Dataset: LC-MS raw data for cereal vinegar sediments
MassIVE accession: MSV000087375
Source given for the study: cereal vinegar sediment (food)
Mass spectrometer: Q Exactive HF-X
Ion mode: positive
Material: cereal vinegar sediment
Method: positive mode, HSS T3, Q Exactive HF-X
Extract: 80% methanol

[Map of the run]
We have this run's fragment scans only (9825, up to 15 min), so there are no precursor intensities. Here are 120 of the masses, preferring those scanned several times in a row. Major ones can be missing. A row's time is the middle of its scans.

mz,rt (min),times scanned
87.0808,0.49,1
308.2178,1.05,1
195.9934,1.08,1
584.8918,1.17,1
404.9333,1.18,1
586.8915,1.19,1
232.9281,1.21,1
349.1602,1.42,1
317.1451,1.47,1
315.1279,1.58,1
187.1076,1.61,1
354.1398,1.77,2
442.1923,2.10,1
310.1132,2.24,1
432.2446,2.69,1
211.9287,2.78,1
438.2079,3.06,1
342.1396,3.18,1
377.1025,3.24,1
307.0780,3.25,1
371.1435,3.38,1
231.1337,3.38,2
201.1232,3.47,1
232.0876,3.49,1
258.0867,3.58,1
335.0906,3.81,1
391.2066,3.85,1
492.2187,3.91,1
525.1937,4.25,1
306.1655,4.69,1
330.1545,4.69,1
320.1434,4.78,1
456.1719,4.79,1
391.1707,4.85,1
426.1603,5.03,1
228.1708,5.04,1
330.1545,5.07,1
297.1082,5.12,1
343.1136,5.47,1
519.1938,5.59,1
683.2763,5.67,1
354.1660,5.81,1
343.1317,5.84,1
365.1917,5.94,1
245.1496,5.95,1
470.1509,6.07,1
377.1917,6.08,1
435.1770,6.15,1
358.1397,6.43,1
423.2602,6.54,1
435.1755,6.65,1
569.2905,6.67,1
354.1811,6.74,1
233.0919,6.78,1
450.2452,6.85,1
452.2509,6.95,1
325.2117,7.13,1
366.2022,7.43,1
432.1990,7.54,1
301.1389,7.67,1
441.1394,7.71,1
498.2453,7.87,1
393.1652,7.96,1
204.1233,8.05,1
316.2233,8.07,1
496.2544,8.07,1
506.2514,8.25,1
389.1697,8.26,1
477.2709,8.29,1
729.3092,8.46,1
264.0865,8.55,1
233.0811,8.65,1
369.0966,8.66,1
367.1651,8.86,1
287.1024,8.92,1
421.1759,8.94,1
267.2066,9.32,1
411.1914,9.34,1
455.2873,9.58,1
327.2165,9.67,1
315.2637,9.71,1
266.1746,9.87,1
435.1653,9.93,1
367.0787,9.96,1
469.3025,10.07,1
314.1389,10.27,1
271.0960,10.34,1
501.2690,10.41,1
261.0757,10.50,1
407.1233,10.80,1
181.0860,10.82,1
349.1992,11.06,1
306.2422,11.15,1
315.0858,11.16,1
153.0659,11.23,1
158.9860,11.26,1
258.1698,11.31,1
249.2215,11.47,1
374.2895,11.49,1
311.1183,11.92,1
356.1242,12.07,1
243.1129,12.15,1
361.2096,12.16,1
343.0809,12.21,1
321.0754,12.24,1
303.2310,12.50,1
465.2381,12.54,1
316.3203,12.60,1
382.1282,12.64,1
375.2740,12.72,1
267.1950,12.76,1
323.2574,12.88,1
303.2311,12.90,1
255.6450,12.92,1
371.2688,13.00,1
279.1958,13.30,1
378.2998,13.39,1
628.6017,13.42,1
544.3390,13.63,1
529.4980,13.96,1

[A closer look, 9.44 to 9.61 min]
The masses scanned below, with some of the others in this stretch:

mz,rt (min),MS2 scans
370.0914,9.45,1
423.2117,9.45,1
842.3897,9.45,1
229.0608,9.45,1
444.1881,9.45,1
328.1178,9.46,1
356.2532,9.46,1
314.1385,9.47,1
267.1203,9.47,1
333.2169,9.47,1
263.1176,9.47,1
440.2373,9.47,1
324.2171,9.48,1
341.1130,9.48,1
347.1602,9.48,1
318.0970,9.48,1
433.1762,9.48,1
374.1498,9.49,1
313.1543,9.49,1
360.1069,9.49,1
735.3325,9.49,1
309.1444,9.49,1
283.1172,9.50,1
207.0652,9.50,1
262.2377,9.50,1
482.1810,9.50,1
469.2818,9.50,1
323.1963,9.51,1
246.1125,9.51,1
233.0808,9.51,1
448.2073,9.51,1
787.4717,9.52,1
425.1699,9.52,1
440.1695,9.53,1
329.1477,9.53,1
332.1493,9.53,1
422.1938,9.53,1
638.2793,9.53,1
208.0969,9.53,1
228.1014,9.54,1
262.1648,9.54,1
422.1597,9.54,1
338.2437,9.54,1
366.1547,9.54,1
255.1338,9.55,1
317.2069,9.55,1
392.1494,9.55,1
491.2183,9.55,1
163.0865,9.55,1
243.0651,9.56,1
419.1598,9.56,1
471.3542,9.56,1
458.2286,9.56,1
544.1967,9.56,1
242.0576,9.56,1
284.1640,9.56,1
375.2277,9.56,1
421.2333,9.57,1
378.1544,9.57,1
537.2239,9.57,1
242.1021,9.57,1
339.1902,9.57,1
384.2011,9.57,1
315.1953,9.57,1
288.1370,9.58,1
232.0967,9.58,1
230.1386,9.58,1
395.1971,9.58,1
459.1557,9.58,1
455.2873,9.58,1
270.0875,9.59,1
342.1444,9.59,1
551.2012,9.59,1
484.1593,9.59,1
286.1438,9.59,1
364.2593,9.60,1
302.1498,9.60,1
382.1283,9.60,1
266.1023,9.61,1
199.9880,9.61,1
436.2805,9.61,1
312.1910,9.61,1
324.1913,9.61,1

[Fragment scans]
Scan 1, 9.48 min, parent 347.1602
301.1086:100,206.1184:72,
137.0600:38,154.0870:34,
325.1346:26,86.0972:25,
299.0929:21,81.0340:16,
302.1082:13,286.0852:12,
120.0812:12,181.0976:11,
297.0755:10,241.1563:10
The ion is C18H23N2O5+.
Assigned peaks:
81.0340: C5H5O+
86.0972: C5H12N+
120.0812: C8H10N+
137.0600: C8H9O2+
154.0870: C8H12NO2+ (loss of C10H11NO3)
181.0976: C9H13N2O2+ (loss of C9H10O3)
206.1184: C12H16NO2+ (loss of C6H7NO3)
286.0852: C16H14O5+•
301.1086: C17H17O5+ (loss of CH6N2)

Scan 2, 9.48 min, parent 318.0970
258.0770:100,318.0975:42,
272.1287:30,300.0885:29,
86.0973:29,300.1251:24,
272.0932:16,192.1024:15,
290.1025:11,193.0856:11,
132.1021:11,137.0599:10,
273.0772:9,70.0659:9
Best ion formula, uncertain: C16H16NO6+.
Assigned peaks:
70.0659: C4H8N+
137.0599: C8H9O2+ (loss of C8H7NO4)
258.0770: C14H12NO4+ (loss of C2H4O2)
272.0932: C15H14NO4+ (loss of CH2O2)
273.0772: C15H13O5+ (loss of CH3NO)
290.1025: C15H16NO5+ (loss of CO)
300.0885: C16H14NO5+ (loss of H2O)
318.0975: C16H16NO6+ precursor

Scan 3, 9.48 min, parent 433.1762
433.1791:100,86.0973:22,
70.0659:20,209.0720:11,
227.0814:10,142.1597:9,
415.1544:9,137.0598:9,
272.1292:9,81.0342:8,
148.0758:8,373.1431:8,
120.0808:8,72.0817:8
By mass alone: 142.1597 C9H20N+, 120.0808 C8H10N+, 86.0973 C5H12N+, 81.0342 C5H5O+, 72.0817 C4H10N+, 70.0659 C4H8N+. Formula: undetermined. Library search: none.

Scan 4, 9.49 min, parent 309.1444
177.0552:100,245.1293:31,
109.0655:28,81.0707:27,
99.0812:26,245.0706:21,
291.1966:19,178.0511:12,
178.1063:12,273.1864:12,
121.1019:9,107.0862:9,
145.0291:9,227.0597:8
Likely formula C15H20N2O5 ([M+H]+, ion C15H21N2O5+).
Assigned peaks:
81.0707: C6H9+
99.0812: C6H11O+
107.0862: C8H11+
109.0655: C7H9O+
121.1019: C9H13+ (loss of C6H8N2O5)
145.0291: C9H5O2+ (loss of C6H16N2O3)
177.0552: C10H9O3+ (loss of C5H12N2O2)
178.0511: C9H8NO3+ (loss of C6H13NO2)
245.1293: C14H17N2O2+ (loss of CH2O2 + H2O)
Chance of each structure for C15H20N2O5 [M+H]+:
COc1cc(C=CC(=O)NCCCC(N)C(=O)O)ccc1O (in silico) (0.08)
COc1cc(C=CC(=O)NC(CCCN)C(=O)O)ccc1O (in silico) (0.07)
none of these (0.85)

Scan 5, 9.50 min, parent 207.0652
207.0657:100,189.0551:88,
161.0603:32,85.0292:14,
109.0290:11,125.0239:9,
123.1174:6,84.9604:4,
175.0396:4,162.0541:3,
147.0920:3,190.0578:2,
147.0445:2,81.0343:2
The ion is C11H11O4+.
Assigned peaks:
85.0292: C4H5O2+ (loss of C7H6O2)
109.0290: C6H5O2+ (loss of C5H6O2)
125.0239: C6H5O3+ (loss of C5H6O)
161.0603: C10H9O2+ (loss of CH2O2)
175.0396: C10H7O3+ (loss of CH4O)
189.0551: C11H9O3+ (loss of H2O)
207.0657: C11H11O4+ precursor

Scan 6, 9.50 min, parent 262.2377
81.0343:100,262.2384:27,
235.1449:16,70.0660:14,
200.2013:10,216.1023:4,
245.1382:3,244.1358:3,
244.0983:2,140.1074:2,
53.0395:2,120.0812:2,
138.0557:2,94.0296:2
The ion is C14H32NO3+.
Assigned peaks:
70.0660: C4H8N+
81.0343: C5H5O+
200.2013: C12H26NO+ (loss of C2H6O2)
262.2384: C14H32NO3+ precursor

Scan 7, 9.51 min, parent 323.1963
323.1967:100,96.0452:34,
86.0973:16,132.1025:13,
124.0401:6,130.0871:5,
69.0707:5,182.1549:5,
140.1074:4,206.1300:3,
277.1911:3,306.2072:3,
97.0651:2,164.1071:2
The ion is C17H27N2O4+.
Assigned peaks:
69.0707: C5H9+
86.0973: C5H12N+
96.0452: C5H6NO+
97.0651: C6H9O+
124.0401: C6H6NO2+ (loss of C11H21NO2)
130.0871: C6H12NO2+ (loss of C11H15NO2)
132.1025: C6H14NO2+ (loss of C11H13NO2)
140.1074: C8H14NO+ (loss of C9H13NO3)
164.1071: C10H14NO+ (loss of C7H13NO3)
182.1549: C11H20NO+ (loss of C6H7NO3)
323.1967: C17H27N2O4+ precursor

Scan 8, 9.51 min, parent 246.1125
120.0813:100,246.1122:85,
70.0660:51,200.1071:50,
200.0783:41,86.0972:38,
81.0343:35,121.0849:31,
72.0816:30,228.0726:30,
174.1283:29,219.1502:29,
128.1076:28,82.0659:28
The ion is C14H16NO3+. Class: Carboxylic acids and derivatives.
Assigned peaks:
70.0660: C4H8N+ (loss of C10H8O3)
72.0816: C4H10N+ (loss of C10H6O3)
81.0343: C5H5O+ (loss of C9H11NO2)
82.0659: C5H8N+ (loss of C9H8O3)
120.0813: C8H10N+ (loss of C6H6O3)
174.1283: C12H16N+ (loss of C2O3)
200.1071: C13H14NO+ (loss of CH2O2)
246.1122: C14H16NO3+ precursor

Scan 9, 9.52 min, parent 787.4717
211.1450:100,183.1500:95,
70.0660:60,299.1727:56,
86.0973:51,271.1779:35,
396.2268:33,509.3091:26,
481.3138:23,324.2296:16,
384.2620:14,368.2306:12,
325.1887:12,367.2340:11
Likely formula C39H62N8O9 ([M+H]+, ion C39H63N8O9+).
Assigned peaks:
70.0660: C4H8N+
86.0973: C5H12N+
183.1500: C10H19N2O+
211.1450: C11H19N2O2+
271.1779: C12H23N4O3+
299.1727: C13H23N4O4+
324.2296: C17H30N3O3+
367.2340: C17H35O8+
396.2268: C18H30N5O5+
509.3091: C24H41N6O6+

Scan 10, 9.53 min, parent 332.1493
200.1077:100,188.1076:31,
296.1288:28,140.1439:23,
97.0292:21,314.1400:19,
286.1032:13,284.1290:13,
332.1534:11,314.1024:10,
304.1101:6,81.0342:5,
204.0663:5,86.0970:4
The ion is C18H22NO5+.
Assigned peaks:
81.0342: C5H5O+
86.0970: C5H12N+
97.0292: C5H5O2+
188.1076: C12H14NO+ (loss of C6H8O4)
200.1077: C13H14NO+ (loss of C5H8O4)
204.0663: C11H10NO3+ (loss of C7H12O2)
284.1290: C17H18NO3+ (loss of CH4O2)
296.1288: C18H18NO3+ (loss of 2 H2O)
314.1400: C18H20NO4+ (loss of H2O)
332.1534: C18H22NO5+ precursor

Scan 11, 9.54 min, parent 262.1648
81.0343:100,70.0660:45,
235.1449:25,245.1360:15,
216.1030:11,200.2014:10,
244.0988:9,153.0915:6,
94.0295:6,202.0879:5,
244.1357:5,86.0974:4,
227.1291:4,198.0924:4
Best ion formula, uncertain: C12H24NO5+.
Assigned peaks:
70.0660: C4H8N+ (loss of C8H16O5)
81.0343: C5H5O+
86.0974: C5H12N+ (loss of C7H12O5)
94.0295: C5H4NO+
153.0915: C9H13O2+

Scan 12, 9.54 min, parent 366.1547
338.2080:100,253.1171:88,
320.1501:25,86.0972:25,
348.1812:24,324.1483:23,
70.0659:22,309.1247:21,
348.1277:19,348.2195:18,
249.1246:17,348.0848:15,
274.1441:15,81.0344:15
Best ion formula, uncertain: C18H24NO7+.

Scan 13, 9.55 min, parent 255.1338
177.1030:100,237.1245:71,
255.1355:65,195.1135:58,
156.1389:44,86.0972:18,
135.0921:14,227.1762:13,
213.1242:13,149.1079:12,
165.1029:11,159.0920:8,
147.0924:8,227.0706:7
The ion is C12H19N2O4+.
Assigned peaks:
86.0972: C5H12N+ (loss of C7H7NO4)
135.0921: C8H11N2+ (loss of C4H8O4)
147.0924: C9H11N2+ (loss of C3H8O4)
149.1079: C9H13N2+ (loss of C3H6O4)
156.1389: C9H18NO+ (loss of C3HNO3)
159.0920: C10H11N2+
165.1029: C9H13N2O+ (loss of C3H6O3)
177.1030: C10H13N2O+ (loss of C2H6O3)
195.1135: C10H15N2O2+ (loss of C2H4O2)
213.1242: C10H17N2O3+ (loss of C2H2O)
237.1245: C12H17N2O3+ (loss of H2O)
255.1355: C12H19N2O4+ precursor

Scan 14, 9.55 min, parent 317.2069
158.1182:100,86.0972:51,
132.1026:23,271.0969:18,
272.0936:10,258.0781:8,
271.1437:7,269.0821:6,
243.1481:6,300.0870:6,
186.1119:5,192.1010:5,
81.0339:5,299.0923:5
Likely formula C15H28N2O5 ([M+H]+, ion C15H29N2O5+). Class: Carboxylic acids and derivatives.
Assigned peaks:
81.0339: C5H5O+
86.0972: C5H12N+
132.1026: C6H14NO2+ (loss of C9H15NO3)
158.1182: C8H16NO2+ (loss of C7H13NO3)

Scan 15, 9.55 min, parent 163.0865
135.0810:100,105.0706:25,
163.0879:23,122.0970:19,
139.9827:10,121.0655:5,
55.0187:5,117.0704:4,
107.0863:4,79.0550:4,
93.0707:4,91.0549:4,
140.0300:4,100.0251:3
Best ion formula, uncertain: C9H11N2O+.

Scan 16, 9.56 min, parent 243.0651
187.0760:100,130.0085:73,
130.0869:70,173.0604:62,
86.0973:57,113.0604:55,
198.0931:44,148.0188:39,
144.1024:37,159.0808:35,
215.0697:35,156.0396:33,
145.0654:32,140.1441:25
By mass alone: 113.0604 C6H9O2+, 86.0973 C5H12N+. Formula: undetermined. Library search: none.

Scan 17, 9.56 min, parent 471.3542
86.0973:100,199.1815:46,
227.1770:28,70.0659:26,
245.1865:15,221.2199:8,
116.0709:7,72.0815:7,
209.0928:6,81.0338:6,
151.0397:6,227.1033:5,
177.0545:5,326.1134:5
Likely formula C24H46N4O5 ([M+H]+, ion C24H47N4O5+).
Assigned peaks:
70.0659: C4H8N+
72.0815: C4H10N+
81.0338: C5H5O+
86.0973: C5H12N+
116.0709: C5H10NO2+
151.0397: C8H7O3+
199.1815: C11H23N2O+
209.0928: C10H13N2O3+
227.1033: C10H15N2O4+
227.1770: C12H23N2O2+
245.1865: C12H25N2O3+

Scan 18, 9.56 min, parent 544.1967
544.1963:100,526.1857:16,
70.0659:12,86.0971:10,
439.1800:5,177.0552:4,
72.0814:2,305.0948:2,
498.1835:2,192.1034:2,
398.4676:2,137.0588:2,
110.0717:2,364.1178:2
By mass alone: 110.0717 C5H8N3+, 86.0971 C5H12N+, 72.0814 C4H10N+, 70.0659 C4H8N+. Ranked ion formulas (unconfirmed): C23H34N3O10S+ 0.15. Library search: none.

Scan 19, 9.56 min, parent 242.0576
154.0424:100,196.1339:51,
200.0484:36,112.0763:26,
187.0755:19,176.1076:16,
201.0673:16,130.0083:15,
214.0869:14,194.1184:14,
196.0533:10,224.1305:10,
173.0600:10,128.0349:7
Neutral losses: C2H2O to 200.0484, CH2O2 to 196.0533. By mass alone: 128.0349 C5H6NO3+, 112.0763 C6H10NO+. Formula: undetermined. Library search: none.

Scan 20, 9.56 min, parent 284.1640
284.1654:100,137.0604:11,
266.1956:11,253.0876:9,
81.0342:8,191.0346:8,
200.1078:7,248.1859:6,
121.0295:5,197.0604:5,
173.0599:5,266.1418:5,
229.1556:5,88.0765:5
By mass alone: 88.0765 C4H10NO+, 81.0342 C5H5O+. Formula: undetermined. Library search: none.

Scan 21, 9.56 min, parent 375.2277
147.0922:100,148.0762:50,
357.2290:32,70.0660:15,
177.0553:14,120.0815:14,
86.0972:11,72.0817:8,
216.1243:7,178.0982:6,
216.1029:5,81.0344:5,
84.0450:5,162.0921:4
Best ion formula, uncertain: C21H31N2O4+. Another ion of the same compound would help confirm this.
Assigned peaks:
70.0660: C4H8N+
72.0817: C4H10N+
81.0344: C5H5O+
84.0450: C4H6NO+
86.0972: C5H12N+
120.0815: C8H10N+
147.0922: C9H11N2+
148.0762: C9H10NO+
162.0921: C10H12NO+
177.0553: C10H9O3+ (loss of C11H22N2O)
216.1029: C13H14NO2+ (loss of C8H17NO2)
216.1243: C10H18NO4+ (loss of C11H13N)

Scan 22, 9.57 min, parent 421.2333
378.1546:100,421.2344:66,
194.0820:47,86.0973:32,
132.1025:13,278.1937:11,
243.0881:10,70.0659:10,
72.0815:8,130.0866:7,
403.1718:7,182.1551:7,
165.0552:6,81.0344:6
By mass alone: 132.1025 C6H14NO2+, 130.0866 C6H12NO2+, 86.0973 C5H12N+, 81.0344 C5H5O+, 72.0815 C4H10N+, 70.0659 C4H8N+. Formula: undetermined. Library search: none.

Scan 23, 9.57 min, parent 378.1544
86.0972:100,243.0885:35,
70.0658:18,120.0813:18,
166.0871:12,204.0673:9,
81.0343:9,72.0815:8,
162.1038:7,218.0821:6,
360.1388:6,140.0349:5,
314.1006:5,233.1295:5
By mass alone: 140.0349 C6H6NO3+, 120.0813 C8H10N+, 86.0972 C5H12N+, 81.0343 C5H5O+, 72.0815 C4H10N+, 70.0658 C4H8N+. Formula: undetermined. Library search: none.

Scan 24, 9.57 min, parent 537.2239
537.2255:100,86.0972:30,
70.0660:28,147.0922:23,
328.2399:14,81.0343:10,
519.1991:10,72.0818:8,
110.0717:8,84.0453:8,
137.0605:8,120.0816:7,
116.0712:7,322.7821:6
By mass alone: 147.0922 C9H11N2+, 137.0605 C8H9O2+, 120.0816 C8H10N+, 116.0712 C5H10NO2+, 110.0717 C5H8N3+, 86.0972 C5H12N+, 84.0453 C4H6NO+, 81.0343 C5H5O+, 70.0660 C4H8N+. Formula: undetermined. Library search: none.

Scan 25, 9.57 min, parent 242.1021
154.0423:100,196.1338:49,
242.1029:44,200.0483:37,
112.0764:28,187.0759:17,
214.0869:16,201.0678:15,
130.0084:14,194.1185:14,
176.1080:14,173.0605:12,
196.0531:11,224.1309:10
By mass alone: 112.0764 C6H10NO+. Formula: undetermined. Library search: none.

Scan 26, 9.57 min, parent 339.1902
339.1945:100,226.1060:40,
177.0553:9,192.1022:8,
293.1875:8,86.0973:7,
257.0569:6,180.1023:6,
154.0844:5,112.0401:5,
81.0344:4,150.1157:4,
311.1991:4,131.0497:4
By mass alone: 112.0401 C5H6NO2+, 86.0973 C5H12N+, 81.0344 C5H5O+. Formula: undetermined. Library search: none.

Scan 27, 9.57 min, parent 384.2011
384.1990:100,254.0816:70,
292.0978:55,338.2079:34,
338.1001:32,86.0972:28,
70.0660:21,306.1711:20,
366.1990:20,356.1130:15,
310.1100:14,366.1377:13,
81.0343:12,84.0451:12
By mass alone: 86.0972 C5H12N+, 84.0451 C4H6NO+, 81.0343 C5H5O+, 70.0660 C4H8N+. Formula: undetermined. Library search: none.

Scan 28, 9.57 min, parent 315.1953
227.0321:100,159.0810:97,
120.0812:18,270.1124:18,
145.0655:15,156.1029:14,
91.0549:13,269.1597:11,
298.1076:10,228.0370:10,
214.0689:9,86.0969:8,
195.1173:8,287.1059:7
By mass alone: 120.0812 C8H10N+, 91.0549 C7H7+, 86.0969 C5H12N+. Formula: undetermined. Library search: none.

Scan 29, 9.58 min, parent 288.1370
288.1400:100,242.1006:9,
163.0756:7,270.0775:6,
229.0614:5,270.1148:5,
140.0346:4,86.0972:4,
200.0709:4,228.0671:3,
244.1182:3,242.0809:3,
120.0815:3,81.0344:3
By mass alone: 140.0346 C6H6NO3+, 120.0815 C8H10N+, 86.0972 C5H12N+, 81.0344 C5H5O+. Formula: undetermined. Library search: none.

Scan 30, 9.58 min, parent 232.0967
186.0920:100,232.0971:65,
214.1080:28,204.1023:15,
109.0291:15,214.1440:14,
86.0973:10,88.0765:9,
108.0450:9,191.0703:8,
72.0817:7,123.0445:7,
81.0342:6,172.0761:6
The ion is C13H14NO3+.
Assigned peaks:
81.0342: C5H5O+ (loss of C8H9NO2)
108.0450: C6H6NO+ (loss of C7H8O2)
109.0291: C6H5O2+ (loss of C7H9NO)
123.0445: C7H7O2+ (loss of C6H7NO)
172.0761: C11H10NO+ (loss of C2H4O2)
186.0920: C12H12NO+ (loss of CH2O2)
191.0703: C11H11O3+ (loss of C2H3N)
204.1023: C12H14NO2+ (loss of CO)
232.0971: C13H14NO3+ precursor

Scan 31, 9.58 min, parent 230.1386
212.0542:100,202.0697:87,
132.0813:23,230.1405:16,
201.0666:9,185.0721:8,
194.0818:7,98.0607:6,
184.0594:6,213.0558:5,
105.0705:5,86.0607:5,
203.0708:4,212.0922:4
Best ion formula, uncertain: C11H20NO4+.

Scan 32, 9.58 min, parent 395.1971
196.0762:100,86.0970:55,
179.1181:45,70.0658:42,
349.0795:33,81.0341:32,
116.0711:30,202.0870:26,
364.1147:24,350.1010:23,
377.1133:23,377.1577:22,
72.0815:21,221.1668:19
By mass alone: 116.0711 C5H10NO2+, 86.0970 C5H12N+, 81.0341 C5H5O+, 72.0815 C4H10N+, 70.0658 C4H8N+. Ranked ion formulas (unconfirmed): C23H27N2O4+ 0.19. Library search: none.

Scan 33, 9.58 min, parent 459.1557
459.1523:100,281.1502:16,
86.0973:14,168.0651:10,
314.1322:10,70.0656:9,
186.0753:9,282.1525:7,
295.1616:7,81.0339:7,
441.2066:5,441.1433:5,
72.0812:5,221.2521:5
By mass alone: 86.0973 C5H12N+, 81.0339 C5H5O+, 72.0812 C4H10N+, 70.0656 C4H8N+. Formula: undetermined. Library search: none.

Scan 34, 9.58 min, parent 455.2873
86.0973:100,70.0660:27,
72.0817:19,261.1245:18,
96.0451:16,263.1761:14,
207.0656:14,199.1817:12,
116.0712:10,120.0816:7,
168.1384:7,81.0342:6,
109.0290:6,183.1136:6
By mass alone: 120.0816 C8H10N+, 116.0712 C5H10NO2+, 109.0290 C6H5O2+, 96.0451 C5H6NO+, 86.0973 C5H12N+, 81.0342 C5H5O+, 72.0817 C4H10N+, 70.0660 C4H8N+. Formula: undetermined. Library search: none.

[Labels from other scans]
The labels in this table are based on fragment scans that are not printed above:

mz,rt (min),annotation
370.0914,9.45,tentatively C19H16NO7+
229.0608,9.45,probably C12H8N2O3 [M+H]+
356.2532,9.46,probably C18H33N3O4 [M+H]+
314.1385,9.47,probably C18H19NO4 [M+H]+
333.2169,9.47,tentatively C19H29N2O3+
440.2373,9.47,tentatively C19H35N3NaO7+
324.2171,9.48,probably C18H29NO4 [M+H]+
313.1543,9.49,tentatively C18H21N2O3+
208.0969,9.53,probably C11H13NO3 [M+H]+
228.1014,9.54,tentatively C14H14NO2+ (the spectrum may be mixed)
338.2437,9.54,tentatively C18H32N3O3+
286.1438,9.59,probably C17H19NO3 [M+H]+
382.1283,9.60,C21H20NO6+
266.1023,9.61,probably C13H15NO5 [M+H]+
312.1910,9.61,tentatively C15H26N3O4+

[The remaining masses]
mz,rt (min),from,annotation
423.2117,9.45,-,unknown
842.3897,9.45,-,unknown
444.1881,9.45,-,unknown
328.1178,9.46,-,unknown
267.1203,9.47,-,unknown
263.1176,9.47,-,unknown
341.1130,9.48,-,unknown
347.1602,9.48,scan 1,C18H23N2O5+
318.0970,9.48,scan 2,tentatively C16H16NO6+
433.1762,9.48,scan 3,unknown
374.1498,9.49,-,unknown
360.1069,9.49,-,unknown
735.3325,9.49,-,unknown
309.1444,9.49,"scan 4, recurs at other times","probably C15H20N2O5 [M+H]+ (perhaps background, or a peak's tail)"
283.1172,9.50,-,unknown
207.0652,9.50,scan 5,C11H11O4+
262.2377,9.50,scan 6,C14H32NO3+
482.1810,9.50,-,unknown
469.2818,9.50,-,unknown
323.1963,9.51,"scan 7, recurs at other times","C17H27N2O4+ (perhaps background, or a peak's tail)"
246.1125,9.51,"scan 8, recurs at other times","C14H16NO3+ (perhaps background, or a peak's tail)"
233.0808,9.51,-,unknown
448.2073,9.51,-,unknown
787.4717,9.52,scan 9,probably C39H62N8O9 [M+H]+
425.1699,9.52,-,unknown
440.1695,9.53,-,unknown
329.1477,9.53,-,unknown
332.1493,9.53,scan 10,C18H22NO5+
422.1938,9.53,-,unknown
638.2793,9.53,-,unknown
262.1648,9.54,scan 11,tentatively C12H24NO5+
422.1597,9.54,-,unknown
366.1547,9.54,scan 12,tentatively C18H24NO7+
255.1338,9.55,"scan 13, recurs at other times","C12H19N2O4+ (perhaps background, or a peak's tail)"
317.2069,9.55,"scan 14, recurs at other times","probably C15H28N2O5 [M+H]+ (perhaps background, or a peak's tail)"
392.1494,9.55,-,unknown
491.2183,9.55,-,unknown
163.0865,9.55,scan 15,tentatively C9H11N2O+
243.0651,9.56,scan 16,unknown
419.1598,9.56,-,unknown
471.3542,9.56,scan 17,probably C24H46N4O5 [M+H]+
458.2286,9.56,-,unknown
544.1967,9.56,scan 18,unknown
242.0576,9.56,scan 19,unknown
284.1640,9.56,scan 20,unknown
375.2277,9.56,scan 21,tentatively C21H31N2O4+
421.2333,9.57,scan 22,unknown
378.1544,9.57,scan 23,unknown
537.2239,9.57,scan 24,unknown
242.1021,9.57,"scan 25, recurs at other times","unknown (perhaps background, or a peak's tail)"
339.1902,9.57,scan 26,unknown
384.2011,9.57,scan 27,unknown
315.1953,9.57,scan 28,unknown
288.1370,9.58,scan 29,unknown
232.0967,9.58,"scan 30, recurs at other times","C13H14NO3+ (perhaps background, or a peak's tail)"
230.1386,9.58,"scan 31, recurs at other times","tentatively C11H20NO4+ (perhaps background, or a peak's tail)"
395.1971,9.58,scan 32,unknown
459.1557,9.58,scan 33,unknown
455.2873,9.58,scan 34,unknown
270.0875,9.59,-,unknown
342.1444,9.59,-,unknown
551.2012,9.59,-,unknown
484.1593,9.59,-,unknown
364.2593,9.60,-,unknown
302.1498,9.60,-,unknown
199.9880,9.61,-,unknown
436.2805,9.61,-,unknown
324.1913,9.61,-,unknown